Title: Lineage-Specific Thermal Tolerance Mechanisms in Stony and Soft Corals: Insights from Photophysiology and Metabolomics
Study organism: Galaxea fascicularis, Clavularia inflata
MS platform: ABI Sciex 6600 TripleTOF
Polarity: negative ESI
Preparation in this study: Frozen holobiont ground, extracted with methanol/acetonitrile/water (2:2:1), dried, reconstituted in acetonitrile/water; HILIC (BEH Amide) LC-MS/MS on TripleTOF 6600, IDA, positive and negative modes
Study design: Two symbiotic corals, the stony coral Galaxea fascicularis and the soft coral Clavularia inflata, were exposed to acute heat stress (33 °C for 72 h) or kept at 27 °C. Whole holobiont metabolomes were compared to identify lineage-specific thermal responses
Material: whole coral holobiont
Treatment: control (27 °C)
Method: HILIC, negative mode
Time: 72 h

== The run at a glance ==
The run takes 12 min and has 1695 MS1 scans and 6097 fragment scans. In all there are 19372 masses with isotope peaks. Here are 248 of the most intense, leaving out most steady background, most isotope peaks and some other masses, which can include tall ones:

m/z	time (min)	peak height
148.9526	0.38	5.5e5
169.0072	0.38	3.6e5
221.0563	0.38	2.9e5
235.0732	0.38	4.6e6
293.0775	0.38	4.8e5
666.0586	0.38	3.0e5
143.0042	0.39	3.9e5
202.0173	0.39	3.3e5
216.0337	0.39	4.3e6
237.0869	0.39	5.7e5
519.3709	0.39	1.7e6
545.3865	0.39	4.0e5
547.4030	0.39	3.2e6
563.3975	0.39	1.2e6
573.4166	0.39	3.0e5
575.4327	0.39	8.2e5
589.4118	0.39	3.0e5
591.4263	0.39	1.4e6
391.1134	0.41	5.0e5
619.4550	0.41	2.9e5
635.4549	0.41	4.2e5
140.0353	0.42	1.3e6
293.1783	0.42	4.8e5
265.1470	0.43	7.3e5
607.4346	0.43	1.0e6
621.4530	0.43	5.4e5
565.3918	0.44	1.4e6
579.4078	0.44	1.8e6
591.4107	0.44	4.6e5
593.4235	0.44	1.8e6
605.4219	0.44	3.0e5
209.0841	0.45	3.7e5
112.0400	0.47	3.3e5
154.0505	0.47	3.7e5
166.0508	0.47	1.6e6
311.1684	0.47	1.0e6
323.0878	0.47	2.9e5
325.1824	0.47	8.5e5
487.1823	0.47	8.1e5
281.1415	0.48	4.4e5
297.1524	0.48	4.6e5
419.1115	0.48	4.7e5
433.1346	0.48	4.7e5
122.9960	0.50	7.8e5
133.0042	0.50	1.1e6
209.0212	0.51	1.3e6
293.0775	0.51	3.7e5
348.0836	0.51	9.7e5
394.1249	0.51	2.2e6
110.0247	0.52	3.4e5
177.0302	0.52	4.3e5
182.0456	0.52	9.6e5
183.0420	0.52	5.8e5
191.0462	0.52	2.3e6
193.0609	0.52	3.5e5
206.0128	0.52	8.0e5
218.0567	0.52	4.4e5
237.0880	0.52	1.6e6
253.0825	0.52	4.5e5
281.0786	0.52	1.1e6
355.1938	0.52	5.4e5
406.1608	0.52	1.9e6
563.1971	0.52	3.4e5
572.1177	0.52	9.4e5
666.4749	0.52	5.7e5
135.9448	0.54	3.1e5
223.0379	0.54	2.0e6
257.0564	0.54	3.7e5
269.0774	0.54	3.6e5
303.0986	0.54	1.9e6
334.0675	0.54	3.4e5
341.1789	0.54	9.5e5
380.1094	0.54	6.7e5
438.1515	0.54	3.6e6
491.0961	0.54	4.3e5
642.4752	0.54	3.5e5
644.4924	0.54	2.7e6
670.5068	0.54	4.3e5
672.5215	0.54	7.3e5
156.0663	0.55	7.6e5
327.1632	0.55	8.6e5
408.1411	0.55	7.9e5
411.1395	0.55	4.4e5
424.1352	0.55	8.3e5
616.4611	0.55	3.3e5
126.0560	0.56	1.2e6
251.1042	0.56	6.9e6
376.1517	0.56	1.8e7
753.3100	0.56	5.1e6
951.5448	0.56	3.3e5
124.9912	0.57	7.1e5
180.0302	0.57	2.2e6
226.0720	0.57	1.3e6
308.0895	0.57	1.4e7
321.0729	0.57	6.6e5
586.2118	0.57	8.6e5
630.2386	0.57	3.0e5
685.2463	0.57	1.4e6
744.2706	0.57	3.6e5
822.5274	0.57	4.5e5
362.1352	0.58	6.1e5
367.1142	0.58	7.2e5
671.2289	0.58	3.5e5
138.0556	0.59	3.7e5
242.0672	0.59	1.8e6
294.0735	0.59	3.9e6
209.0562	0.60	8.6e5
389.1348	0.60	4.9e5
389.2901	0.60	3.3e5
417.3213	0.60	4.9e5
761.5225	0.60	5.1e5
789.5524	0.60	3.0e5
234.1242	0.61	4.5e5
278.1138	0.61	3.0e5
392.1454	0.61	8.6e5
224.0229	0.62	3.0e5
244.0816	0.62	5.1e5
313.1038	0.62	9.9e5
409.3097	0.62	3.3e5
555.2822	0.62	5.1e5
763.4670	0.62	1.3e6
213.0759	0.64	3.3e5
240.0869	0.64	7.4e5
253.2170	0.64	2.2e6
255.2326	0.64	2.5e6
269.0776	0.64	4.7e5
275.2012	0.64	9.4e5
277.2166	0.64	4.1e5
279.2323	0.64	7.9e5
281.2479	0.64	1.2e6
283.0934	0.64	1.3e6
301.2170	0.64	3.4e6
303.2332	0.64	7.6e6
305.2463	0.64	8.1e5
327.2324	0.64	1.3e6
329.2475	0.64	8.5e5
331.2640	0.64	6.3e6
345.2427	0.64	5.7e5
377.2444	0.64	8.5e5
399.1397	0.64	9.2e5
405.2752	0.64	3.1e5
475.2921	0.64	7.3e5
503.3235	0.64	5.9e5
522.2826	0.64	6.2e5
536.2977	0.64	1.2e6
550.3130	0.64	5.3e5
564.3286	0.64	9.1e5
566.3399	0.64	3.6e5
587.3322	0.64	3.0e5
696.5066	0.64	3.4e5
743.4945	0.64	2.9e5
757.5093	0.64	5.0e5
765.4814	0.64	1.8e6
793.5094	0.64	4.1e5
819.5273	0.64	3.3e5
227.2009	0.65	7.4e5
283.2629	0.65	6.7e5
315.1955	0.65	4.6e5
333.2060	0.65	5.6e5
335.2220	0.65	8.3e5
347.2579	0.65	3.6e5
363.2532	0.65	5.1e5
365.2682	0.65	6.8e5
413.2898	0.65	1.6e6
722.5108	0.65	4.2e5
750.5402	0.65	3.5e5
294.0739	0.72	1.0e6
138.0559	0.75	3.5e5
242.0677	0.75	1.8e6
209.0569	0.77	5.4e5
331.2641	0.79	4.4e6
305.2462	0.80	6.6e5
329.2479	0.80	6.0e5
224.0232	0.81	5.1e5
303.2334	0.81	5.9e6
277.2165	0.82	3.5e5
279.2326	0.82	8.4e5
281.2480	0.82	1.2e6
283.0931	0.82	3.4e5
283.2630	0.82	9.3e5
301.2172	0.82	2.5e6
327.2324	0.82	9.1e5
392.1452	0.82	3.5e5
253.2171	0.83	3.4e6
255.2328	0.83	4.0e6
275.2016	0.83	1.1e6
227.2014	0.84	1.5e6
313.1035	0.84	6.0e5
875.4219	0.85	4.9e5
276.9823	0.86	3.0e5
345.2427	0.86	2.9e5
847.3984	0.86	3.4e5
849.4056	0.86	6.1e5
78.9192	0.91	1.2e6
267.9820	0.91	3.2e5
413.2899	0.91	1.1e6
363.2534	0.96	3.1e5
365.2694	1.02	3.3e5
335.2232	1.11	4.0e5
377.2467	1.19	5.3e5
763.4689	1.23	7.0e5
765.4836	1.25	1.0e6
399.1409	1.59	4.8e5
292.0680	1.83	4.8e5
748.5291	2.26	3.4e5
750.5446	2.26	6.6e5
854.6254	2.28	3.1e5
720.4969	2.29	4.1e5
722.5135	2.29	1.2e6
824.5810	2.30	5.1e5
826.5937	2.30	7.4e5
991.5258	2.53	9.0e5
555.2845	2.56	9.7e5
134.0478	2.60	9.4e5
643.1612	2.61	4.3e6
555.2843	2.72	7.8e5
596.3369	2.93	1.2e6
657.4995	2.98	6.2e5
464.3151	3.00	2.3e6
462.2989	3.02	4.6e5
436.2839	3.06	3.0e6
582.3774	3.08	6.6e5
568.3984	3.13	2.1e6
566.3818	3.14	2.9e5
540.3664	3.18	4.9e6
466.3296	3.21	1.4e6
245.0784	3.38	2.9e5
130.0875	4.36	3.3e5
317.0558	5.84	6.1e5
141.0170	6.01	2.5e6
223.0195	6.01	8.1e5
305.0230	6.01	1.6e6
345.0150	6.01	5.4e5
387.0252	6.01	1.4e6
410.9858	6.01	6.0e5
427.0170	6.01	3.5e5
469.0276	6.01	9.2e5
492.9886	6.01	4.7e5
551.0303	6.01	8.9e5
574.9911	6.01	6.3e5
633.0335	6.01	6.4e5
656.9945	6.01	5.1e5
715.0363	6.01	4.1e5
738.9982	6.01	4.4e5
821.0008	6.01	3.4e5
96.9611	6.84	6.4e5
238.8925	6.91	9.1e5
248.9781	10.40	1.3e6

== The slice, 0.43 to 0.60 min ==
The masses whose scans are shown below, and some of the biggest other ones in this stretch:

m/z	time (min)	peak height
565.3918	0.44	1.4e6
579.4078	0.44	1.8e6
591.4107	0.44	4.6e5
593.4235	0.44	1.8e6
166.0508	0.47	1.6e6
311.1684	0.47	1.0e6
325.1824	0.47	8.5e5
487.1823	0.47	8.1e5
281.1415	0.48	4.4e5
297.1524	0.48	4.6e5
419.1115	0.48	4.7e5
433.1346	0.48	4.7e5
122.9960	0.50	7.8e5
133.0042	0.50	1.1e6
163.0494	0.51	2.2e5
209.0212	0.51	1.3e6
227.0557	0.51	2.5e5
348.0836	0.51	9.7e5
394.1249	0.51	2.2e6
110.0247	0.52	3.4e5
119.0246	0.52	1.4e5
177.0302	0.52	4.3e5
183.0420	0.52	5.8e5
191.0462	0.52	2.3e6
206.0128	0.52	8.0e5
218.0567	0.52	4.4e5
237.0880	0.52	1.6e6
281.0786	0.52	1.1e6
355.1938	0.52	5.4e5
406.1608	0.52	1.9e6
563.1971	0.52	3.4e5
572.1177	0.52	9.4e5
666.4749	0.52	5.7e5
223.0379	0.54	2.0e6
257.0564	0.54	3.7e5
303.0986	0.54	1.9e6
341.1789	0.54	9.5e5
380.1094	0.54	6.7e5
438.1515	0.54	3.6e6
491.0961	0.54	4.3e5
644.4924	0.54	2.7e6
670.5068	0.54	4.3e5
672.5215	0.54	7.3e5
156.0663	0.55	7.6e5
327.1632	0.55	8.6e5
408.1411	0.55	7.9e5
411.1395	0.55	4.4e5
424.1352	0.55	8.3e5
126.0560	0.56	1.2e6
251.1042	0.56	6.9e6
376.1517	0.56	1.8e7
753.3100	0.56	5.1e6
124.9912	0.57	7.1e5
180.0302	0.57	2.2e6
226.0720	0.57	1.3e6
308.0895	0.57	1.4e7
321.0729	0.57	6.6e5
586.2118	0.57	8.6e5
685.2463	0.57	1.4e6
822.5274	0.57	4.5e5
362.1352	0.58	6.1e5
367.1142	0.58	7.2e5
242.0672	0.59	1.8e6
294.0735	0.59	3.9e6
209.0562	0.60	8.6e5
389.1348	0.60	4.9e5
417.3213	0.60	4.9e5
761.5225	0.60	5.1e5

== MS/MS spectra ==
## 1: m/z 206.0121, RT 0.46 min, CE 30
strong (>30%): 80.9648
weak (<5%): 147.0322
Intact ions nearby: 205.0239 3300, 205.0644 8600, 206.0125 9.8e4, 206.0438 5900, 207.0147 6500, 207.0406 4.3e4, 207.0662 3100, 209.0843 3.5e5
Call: C6H8NO5S-; most likely C6H9NO5S as [M-H]-. No structure assigned. (p = 0.90).
Fragment ions:
  80.9648: HO3S-

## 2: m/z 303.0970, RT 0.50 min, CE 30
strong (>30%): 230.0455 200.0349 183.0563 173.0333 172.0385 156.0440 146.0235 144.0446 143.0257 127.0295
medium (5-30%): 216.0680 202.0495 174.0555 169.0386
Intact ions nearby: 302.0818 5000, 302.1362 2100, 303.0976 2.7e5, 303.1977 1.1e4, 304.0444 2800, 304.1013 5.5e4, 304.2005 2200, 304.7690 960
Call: C15H15N2O5-; most likely C15H16N2O5 as [M-H]-. No structure assigned. (p = 0.82).
Fragment ions:
  144.0446: C9H6NO-
  156.0440: C10H6NO-
  172.0385: C10H6NO2-
  174.0555: C10H8NO2-
  183.0563: C11H7N2O-
  200.0349: C11H6NO3-
  202.0495: C11H8NO3-
  216.0680: C12H10NO3- loss of C3H5NO2
  230.0455: C12H8NO4- loss of C3H7NO

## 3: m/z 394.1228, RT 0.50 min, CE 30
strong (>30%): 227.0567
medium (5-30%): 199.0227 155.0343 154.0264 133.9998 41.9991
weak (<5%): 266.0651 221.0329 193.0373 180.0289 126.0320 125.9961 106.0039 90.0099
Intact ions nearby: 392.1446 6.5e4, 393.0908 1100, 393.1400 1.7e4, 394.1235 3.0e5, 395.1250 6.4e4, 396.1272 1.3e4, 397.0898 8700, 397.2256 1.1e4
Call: Formula candidates: C17H20N3O8-, score 0.39.

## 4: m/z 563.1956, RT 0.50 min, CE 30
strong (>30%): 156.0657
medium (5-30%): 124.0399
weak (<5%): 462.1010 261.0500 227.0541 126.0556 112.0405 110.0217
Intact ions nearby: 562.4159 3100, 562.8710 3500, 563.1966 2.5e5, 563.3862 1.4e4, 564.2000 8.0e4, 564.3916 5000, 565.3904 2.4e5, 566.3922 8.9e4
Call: Formula candidates: C18H36N4O14P-, score 0.14.

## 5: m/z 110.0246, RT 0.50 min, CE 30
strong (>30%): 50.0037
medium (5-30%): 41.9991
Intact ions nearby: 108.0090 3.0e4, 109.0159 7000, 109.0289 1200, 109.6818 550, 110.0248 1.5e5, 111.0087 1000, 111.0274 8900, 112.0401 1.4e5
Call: Ion formula probably C5H4NO2-. A better scan would help confirm this. (p = 0.85).
Fragment ions:
  41.9991: CNO- loss of C4H4O
  50.0037: C3N- loss of C2H4O2

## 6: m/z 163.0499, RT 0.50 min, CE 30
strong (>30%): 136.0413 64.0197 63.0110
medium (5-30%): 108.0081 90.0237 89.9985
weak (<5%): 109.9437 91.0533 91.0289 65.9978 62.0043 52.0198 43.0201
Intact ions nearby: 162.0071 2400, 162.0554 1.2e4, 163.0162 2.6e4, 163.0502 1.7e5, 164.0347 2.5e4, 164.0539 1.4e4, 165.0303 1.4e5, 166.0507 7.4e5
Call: Precursor ion composition C8H7N2O2-; no structure assigned.
Fragment ions:
  64.0197: C4H2N- loss of C4H5NO2
  65.9978: C3NO- loss of C5H7NO
  136.0413: C7H6NO2- loss of HCN

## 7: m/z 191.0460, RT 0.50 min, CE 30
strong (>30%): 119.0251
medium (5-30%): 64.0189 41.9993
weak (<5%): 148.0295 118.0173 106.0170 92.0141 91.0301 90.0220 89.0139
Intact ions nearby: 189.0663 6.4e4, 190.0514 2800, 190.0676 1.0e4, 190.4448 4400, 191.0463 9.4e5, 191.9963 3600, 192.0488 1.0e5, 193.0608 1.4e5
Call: The ion is C9H7N2O3-. (p = 1.00). Class: Pyridines and derivatives.
Fragment ions:
  41.9993: CNO-
  64.0189: C4H2N-

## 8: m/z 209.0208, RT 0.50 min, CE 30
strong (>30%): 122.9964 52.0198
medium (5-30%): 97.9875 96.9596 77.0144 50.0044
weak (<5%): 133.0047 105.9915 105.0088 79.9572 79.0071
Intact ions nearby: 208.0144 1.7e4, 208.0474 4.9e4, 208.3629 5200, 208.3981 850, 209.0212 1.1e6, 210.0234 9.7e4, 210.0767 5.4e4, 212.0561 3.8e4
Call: Ion formula probably C7H10ClO5-. This ion alone may not settle the call. Some main peaks are unassigned, so the spectrum may be mixed.

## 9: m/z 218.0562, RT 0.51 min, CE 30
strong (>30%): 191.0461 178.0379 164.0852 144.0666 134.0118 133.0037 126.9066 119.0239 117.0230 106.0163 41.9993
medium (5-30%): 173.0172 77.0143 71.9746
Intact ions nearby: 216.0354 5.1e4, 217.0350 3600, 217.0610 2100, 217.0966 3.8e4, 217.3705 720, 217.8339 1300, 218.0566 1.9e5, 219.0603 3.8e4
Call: Neutral losses: HCN to 191.0461.

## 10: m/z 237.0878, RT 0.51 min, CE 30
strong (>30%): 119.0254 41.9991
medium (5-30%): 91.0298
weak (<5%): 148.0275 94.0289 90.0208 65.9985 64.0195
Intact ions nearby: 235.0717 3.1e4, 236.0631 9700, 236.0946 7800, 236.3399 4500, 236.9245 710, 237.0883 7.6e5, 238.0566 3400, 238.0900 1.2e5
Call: C11H13N2O4-; most likely C11H14N2O4 as [M-H]-. No structure assigned. (p = 0.98).
Fragment ions:
  41.9991: CNO-
  91.0298: C5H3N2-

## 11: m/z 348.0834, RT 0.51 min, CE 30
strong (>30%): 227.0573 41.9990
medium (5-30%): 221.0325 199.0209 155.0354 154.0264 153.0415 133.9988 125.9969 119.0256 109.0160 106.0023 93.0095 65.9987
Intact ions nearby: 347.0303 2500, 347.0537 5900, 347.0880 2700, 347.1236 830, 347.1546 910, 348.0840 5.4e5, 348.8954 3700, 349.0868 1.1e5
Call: Formula candidates: C15H14N3O7-, score 0.64. If right, neutral C15H15N3O7, [M-H]-. If C15H14N3O7-: fragments: 227.0573 C10H11O6-, 155.0354 C7H7O4-, 154.0264 C5H4N3O3-, 93.0095 C4HN2O-, 65.9987 C3NO-, 41.9990 CNO-.

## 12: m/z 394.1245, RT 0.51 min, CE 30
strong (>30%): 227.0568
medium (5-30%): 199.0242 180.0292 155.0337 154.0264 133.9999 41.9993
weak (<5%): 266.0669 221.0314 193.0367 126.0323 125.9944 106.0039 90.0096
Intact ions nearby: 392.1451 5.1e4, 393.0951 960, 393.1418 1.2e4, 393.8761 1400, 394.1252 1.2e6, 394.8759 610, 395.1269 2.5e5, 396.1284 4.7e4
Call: Formula candidates: C17H20N3O8-, score 0.58. If right, neutral C17H21N3O8, [M-H]-. If C17H20N3O8-: peaks explained: 227.0568 C10H11O6-, 199.0242 C8H7O6-, 180.0292 C8H6NO4-, 155.0337 C7H7O4-, 154.0264 C5H4N3O3-, 90.0096 C4N3-, 41.9993 CNO-.

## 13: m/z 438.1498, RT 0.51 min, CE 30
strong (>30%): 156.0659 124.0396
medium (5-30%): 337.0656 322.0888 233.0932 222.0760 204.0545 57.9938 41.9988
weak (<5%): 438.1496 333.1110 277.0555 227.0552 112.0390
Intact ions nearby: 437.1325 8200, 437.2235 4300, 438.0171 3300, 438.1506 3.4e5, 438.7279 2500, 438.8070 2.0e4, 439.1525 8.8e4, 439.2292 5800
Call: Formula candidates: C19H24N3O9-, score 0.31.

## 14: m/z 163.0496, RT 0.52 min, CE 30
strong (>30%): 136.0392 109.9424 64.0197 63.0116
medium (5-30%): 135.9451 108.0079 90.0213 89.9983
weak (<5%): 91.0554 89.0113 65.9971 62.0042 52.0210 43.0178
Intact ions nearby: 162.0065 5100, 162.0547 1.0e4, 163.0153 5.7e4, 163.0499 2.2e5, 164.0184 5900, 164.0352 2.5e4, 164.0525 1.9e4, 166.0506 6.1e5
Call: Ion formula probably C8H7N2O2-. This ion alone may not settle the call. (p = 0.64).
Fragment ions:
  62.0042: C4N-
  64.0197: C4H2N- loss of C4H5NO2
  136.0392: C7H6NO2- loss of HCN

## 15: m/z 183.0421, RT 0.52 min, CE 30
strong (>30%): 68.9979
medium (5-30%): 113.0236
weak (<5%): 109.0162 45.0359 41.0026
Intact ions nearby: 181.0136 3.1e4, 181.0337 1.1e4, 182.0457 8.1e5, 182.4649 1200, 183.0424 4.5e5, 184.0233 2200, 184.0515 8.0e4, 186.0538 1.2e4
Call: C7H7N2O4-; most likely C6H6N2O2 as [M+HCOO]-. No structure assigned. This ion alone may not settle the call. (p = 0.71).
Fragment ions:
  68.9979: C3HO2-
  113.0236: C5H5O3- loss of C2H2N2O

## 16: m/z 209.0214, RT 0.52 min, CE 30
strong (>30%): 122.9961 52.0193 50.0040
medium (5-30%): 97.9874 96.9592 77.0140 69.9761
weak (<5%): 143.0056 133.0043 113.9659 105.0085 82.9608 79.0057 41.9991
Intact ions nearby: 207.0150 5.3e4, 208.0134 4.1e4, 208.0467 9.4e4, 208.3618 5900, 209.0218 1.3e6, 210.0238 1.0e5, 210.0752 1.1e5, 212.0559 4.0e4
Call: The ion is C7H10ClO5-. This ion alone may not settle the call. Some main peaks are unassigned, so the spectrum may be mixed.

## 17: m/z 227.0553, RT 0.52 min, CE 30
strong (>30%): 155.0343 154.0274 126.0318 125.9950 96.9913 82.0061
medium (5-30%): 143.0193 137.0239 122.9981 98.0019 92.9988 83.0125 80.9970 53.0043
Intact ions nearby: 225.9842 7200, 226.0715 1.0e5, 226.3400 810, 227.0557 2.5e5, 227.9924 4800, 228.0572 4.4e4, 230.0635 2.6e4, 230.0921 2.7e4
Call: The ion is C10H11O6-. (p = 0.99).
Fragment ions:
  53.0043: C3HO-
  80.9970: C4HO2-
  83.0125: C4H3O2-
  96.9913: C4HO3-
  137.0239: C7H5O3- loss of C3H6O3
  155.0343: C7H7O4- loss of C3H4O2

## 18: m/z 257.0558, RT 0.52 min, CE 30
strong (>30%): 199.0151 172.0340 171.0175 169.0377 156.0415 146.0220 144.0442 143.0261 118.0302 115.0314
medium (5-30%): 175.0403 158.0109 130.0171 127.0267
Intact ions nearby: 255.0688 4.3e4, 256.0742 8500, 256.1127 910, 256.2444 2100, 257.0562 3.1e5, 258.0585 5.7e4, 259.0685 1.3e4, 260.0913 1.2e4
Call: Ion formula probably C13H9N2O4-. (p = 0.69).
Ranked candidates for C13H10N2O4 [M-H]-:
  Thalidomide, O=C1N=C(O)CCC1N1C(=O)c2ccccc2C1=O, p=34%
  COc1ccc(C(=O)c2noc3c(C)noc23)cc1, p=9%
  Myxin, COc1cccc2c1[n+]([O-])c1cccc(O)c1[n+]2[O-], p=3%
  not listed, p=54%
Fragment ions:
  118.0302: C7H4NO-
  144.0442: C9H6NO-
  175.0403: C10H7O3- loss of C3H2N2O

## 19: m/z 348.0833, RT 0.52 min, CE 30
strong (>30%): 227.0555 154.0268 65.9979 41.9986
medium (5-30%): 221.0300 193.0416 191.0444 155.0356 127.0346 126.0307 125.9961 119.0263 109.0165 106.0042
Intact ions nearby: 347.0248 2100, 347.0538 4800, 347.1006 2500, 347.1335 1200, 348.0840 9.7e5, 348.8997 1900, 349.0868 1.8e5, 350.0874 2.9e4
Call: Formula candidates: C15H14N3O7-, score 0.63. If right, neutral C15H15N3O7, [M-H]-. If C15H14N3O7-: fragments: 227.0555 C10H11O6-, 191.0444 C9H7N2O3-, 155.0356 C7H7O4-, 154.0268 C5H4N3O3-, 126.0307 C4H4N3O2-, 106.0042 C4N3O-, 65.9979 C3NO-, 41.9986 CNO-.

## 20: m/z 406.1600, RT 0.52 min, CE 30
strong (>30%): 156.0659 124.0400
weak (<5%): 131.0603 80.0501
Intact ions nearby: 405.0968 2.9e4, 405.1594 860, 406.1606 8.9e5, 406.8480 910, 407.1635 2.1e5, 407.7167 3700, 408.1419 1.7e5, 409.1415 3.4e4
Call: Ion formula probably C19H24N3O7-. (p = 0.54).
Fragment ions:
  124.0400: C6H6NO2-
  156.0659: C7H10NO3-

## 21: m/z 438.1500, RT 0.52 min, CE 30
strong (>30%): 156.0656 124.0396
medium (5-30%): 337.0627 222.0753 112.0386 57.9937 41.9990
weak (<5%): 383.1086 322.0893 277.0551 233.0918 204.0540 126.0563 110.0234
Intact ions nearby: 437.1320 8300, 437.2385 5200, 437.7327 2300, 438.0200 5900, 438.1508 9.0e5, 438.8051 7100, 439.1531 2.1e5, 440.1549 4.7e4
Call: Formula candidates: C19H24N3O9-, score 0.32.

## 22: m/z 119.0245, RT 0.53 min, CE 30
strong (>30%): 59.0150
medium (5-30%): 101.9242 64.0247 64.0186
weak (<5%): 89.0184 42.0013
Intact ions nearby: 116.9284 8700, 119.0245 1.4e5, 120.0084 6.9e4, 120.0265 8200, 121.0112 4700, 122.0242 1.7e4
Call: Comes out with scan 10, whose fragments include this mass, so it may be a piece broken off in the ion source. From this scan alone: Ion formula probably C6H3N2O-. This ion alone may not settle the call. Some main peaks are unassigned, so the spectrum may be mixed.

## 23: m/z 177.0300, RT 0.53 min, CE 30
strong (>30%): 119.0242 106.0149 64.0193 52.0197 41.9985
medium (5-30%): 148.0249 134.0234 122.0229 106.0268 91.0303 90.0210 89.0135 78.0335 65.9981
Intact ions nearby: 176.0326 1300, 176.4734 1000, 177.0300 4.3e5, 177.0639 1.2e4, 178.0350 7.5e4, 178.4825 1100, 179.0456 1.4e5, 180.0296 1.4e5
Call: C8H5N2O3-; most likely C8H6N2O3 as [M-H]-. No structure assigned. (p = 0.81).
Fragment ions:
  41.9985: CNO-
  52.0197: C3H2N-
  64.0193: C4H2N-
  65.9981: C3NO-
  78.0335: C5H4N- loss of C3HNO3
  91.0303: C5H3N2- loss of C3H2O3
  122.0229: C6H4NO2- loss of C2HNO
  134.0234: C7H4NO2- loss of HNCO

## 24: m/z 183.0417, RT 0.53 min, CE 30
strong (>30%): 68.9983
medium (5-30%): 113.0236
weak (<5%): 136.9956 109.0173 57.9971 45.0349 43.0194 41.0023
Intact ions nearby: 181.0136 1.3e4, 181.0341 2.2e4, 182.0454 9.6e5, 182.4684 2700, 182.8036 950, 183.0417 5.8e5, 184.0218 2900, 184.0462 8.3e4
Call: C7H7N2O4-; most likely C6H6N2O2 as [M+HCOO]-. No structure assigned. This ion alone may not settle the call. (p = 0.73).
Fragment ions:
  68.9983: C3HO2-
  113.0236: C5H5O3- loss of C2H2N2O

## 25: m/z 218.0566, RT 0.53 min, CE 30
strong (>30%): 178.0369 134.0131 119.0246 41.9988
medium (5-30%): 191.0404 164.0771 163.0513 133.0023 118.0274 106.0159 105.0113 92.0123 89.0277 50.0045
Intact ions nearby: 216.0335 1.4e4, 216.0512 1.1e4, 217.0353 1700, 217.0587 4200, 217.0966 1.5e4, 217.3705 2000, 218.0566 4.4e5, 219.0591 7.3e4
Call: Formula candidates: C10H8N3O3-, score 0.81. If right, neutral C10H9N3O3, [M-H]-. If C10H8N3O3-: assigned ions: 163.0513 C8H7N2O2-, 50.0045 C3N-, 41.9988 CNO-.

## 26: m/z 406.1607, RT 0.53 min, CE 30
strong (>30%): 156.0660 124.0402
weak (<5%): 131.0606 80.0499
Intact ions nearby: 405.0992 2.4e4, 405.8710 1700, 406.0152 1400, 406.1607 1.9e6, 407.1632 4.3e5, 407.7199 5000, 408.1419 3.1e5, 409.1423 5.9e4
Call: Ion formula probably C19H24N3O7-. (p = 0.54).
Fragment ions:
  124.0402: C6H6NO2-
  156.0660: C7H10NO3-

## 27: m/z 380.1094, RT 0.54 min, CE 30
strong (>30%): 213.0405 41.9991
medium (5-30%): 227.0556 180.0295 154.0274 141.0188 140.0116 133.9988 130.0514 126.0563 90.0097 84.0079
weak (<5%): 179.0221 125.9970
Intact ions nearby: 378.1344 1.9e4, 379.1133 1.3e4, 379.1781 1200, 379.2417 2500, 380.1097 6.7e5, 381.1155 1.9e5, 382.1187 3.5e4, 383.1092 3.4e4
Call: By mass alone: 84.0079 C3H2NO2-. Formula candidates: C16H18N3O8-, score 0.47.

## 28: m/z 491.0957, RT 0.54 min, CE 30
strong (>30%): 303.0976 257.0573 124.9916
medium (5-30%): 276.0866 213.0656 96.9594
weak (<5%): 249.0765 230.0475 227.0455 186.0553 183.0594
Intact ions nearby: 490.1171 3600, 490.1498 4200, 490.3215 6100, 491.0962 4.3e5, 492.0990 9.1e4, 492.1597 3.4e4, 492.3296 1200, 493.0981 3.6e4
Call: Formula candidates: C18H23N2O12S-, score 0.10.

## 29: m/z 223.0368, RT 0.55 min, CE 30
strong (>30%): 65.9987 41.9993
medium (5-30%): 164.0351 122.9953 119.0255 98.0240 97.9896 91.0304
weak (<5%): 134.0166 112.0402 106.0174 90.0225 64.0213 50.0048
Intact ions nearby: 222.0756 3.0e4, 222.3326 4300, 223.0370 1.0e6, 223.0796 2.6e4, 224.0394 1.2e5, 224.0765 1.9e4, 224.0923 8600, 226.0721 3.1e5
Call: The ion is C9H7N2O5-. This ion alone may not settle the call. (p = 0.95).
Fragment ions:
  41.9993: CNO-
  65.9987: C3NO-
  91.0304: C5H3N2-
  97.9896: C3NO3-
  98.0240: C4H4NO2-
  164.0351: C8H6NO3- loss of CHNO2

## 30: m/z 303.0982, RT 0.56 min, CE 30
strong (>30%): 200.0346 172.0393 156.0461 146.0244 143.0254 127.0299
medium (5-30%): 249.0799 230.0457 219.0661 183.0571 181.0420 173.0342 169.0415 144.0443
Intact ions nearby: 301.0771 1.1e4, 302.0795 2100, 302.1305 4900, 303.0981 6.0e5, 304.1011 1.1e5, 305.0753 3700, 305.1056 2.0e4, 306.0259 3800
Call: C15H15N2O5-; most likely C15H16N2O5 as [M-H]-. No structure assigned. (p = 0.81).
Fragment ions:
  144.0443: C9H6NO-
  156.0461: C10H6NO-
  172.0393: C10H6NO2-
  173.0342: C9H5N2O2-
  183.0571: C11H7N2O-
  200.0346: C11H6NO3-
  219.0661: C12H11O4- loss of C3H4N2O
  230.0457: C12H8NO4- loss of C3H7NO

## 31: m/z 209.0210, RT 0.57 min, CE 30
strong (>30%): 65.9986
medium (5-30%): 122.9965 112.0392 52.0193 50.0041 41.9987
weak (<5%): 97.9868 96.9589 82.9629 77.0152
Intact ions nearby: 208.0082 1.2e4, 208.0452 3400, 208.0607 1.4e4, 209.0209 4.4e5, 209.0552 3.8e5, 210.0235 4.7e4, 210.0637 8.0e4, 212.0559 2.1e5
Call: Ion formula probably C7H10ClO5-. This ion alone may not settle the call. Some main peaks are unassigned, so the spectrum may be mixed.

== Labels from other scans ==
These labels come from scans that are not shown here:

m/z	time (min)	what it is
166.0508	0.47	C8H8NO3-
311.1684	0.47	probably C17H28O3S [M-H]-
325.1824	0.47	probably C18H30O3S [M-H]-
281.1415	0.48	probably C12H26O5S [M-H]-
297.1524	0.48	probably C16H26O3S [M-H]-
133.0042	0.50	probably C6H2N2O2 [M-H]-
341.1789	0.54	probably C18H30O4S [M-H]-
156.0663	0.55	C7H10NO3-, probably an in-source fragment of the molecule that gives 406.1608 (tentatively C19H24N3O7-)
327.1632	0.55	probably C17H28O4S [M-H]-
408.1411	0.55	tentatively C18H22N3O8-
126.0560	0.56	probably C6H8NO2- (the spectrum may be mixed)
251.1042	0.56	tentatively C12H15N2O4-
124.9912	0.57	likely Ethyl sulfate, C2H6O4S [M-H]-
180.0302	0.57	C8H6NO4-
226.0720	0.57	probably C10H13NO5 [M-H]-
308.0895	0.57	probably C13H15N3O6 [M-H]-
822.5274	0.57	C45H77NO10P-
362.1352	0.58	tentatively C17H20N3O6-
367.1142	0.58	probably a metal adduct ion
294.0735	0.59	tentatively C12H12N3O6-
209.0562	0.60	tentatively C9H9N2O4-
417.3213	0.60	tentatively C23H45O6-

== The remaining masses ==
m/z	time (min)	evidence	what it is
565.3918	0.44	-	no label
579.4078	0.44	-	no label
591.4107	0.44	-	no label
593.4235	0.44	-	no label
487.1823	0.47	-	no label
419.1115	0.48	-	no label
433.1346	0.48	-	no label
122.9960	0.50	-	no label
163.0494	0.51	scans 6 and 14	C8H7N2O2-
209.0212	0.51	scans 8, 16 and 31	tentatively C7H10ClO5- (the spectrum may be mixed)
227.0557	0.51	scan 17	C10H11O6-
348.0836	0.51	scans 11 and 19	no label
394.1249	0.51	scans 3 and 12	no label
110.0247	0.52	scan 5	tentatively C5H4NO2-
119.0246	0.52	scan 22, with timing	C6H3N2O-, probably an in-source fragment of the molecule that gives 191.0462 (C9H7N2O3-)
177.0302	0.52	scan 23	probably C8H6N2O3 [M-H]-
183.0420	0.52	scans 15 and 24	probably C6H6N2O2 [M+HCOO]-
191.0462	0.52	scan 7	C9H7N2O3-
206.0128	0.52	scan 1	probably C6H9NO5S [M-H]-
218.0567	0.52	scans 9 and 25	no label
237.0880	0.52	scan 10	probably C11H14N2O4 [M-H]-
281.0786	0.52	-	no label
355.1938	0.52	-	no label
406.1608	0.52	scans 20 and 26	tentatively C19H24N3O7-
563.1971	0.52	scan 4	no label
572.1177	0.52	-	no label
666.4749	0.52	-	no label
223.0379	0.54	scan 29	probably C9H7N2O5-
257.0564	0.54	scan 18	tentatively C13H9N2O4-
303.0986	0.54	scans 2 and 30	probably C15H16N2O5 [M-H]-
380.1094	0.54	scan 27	no label
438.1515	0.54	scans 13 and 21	no label
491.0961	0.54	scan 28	no label
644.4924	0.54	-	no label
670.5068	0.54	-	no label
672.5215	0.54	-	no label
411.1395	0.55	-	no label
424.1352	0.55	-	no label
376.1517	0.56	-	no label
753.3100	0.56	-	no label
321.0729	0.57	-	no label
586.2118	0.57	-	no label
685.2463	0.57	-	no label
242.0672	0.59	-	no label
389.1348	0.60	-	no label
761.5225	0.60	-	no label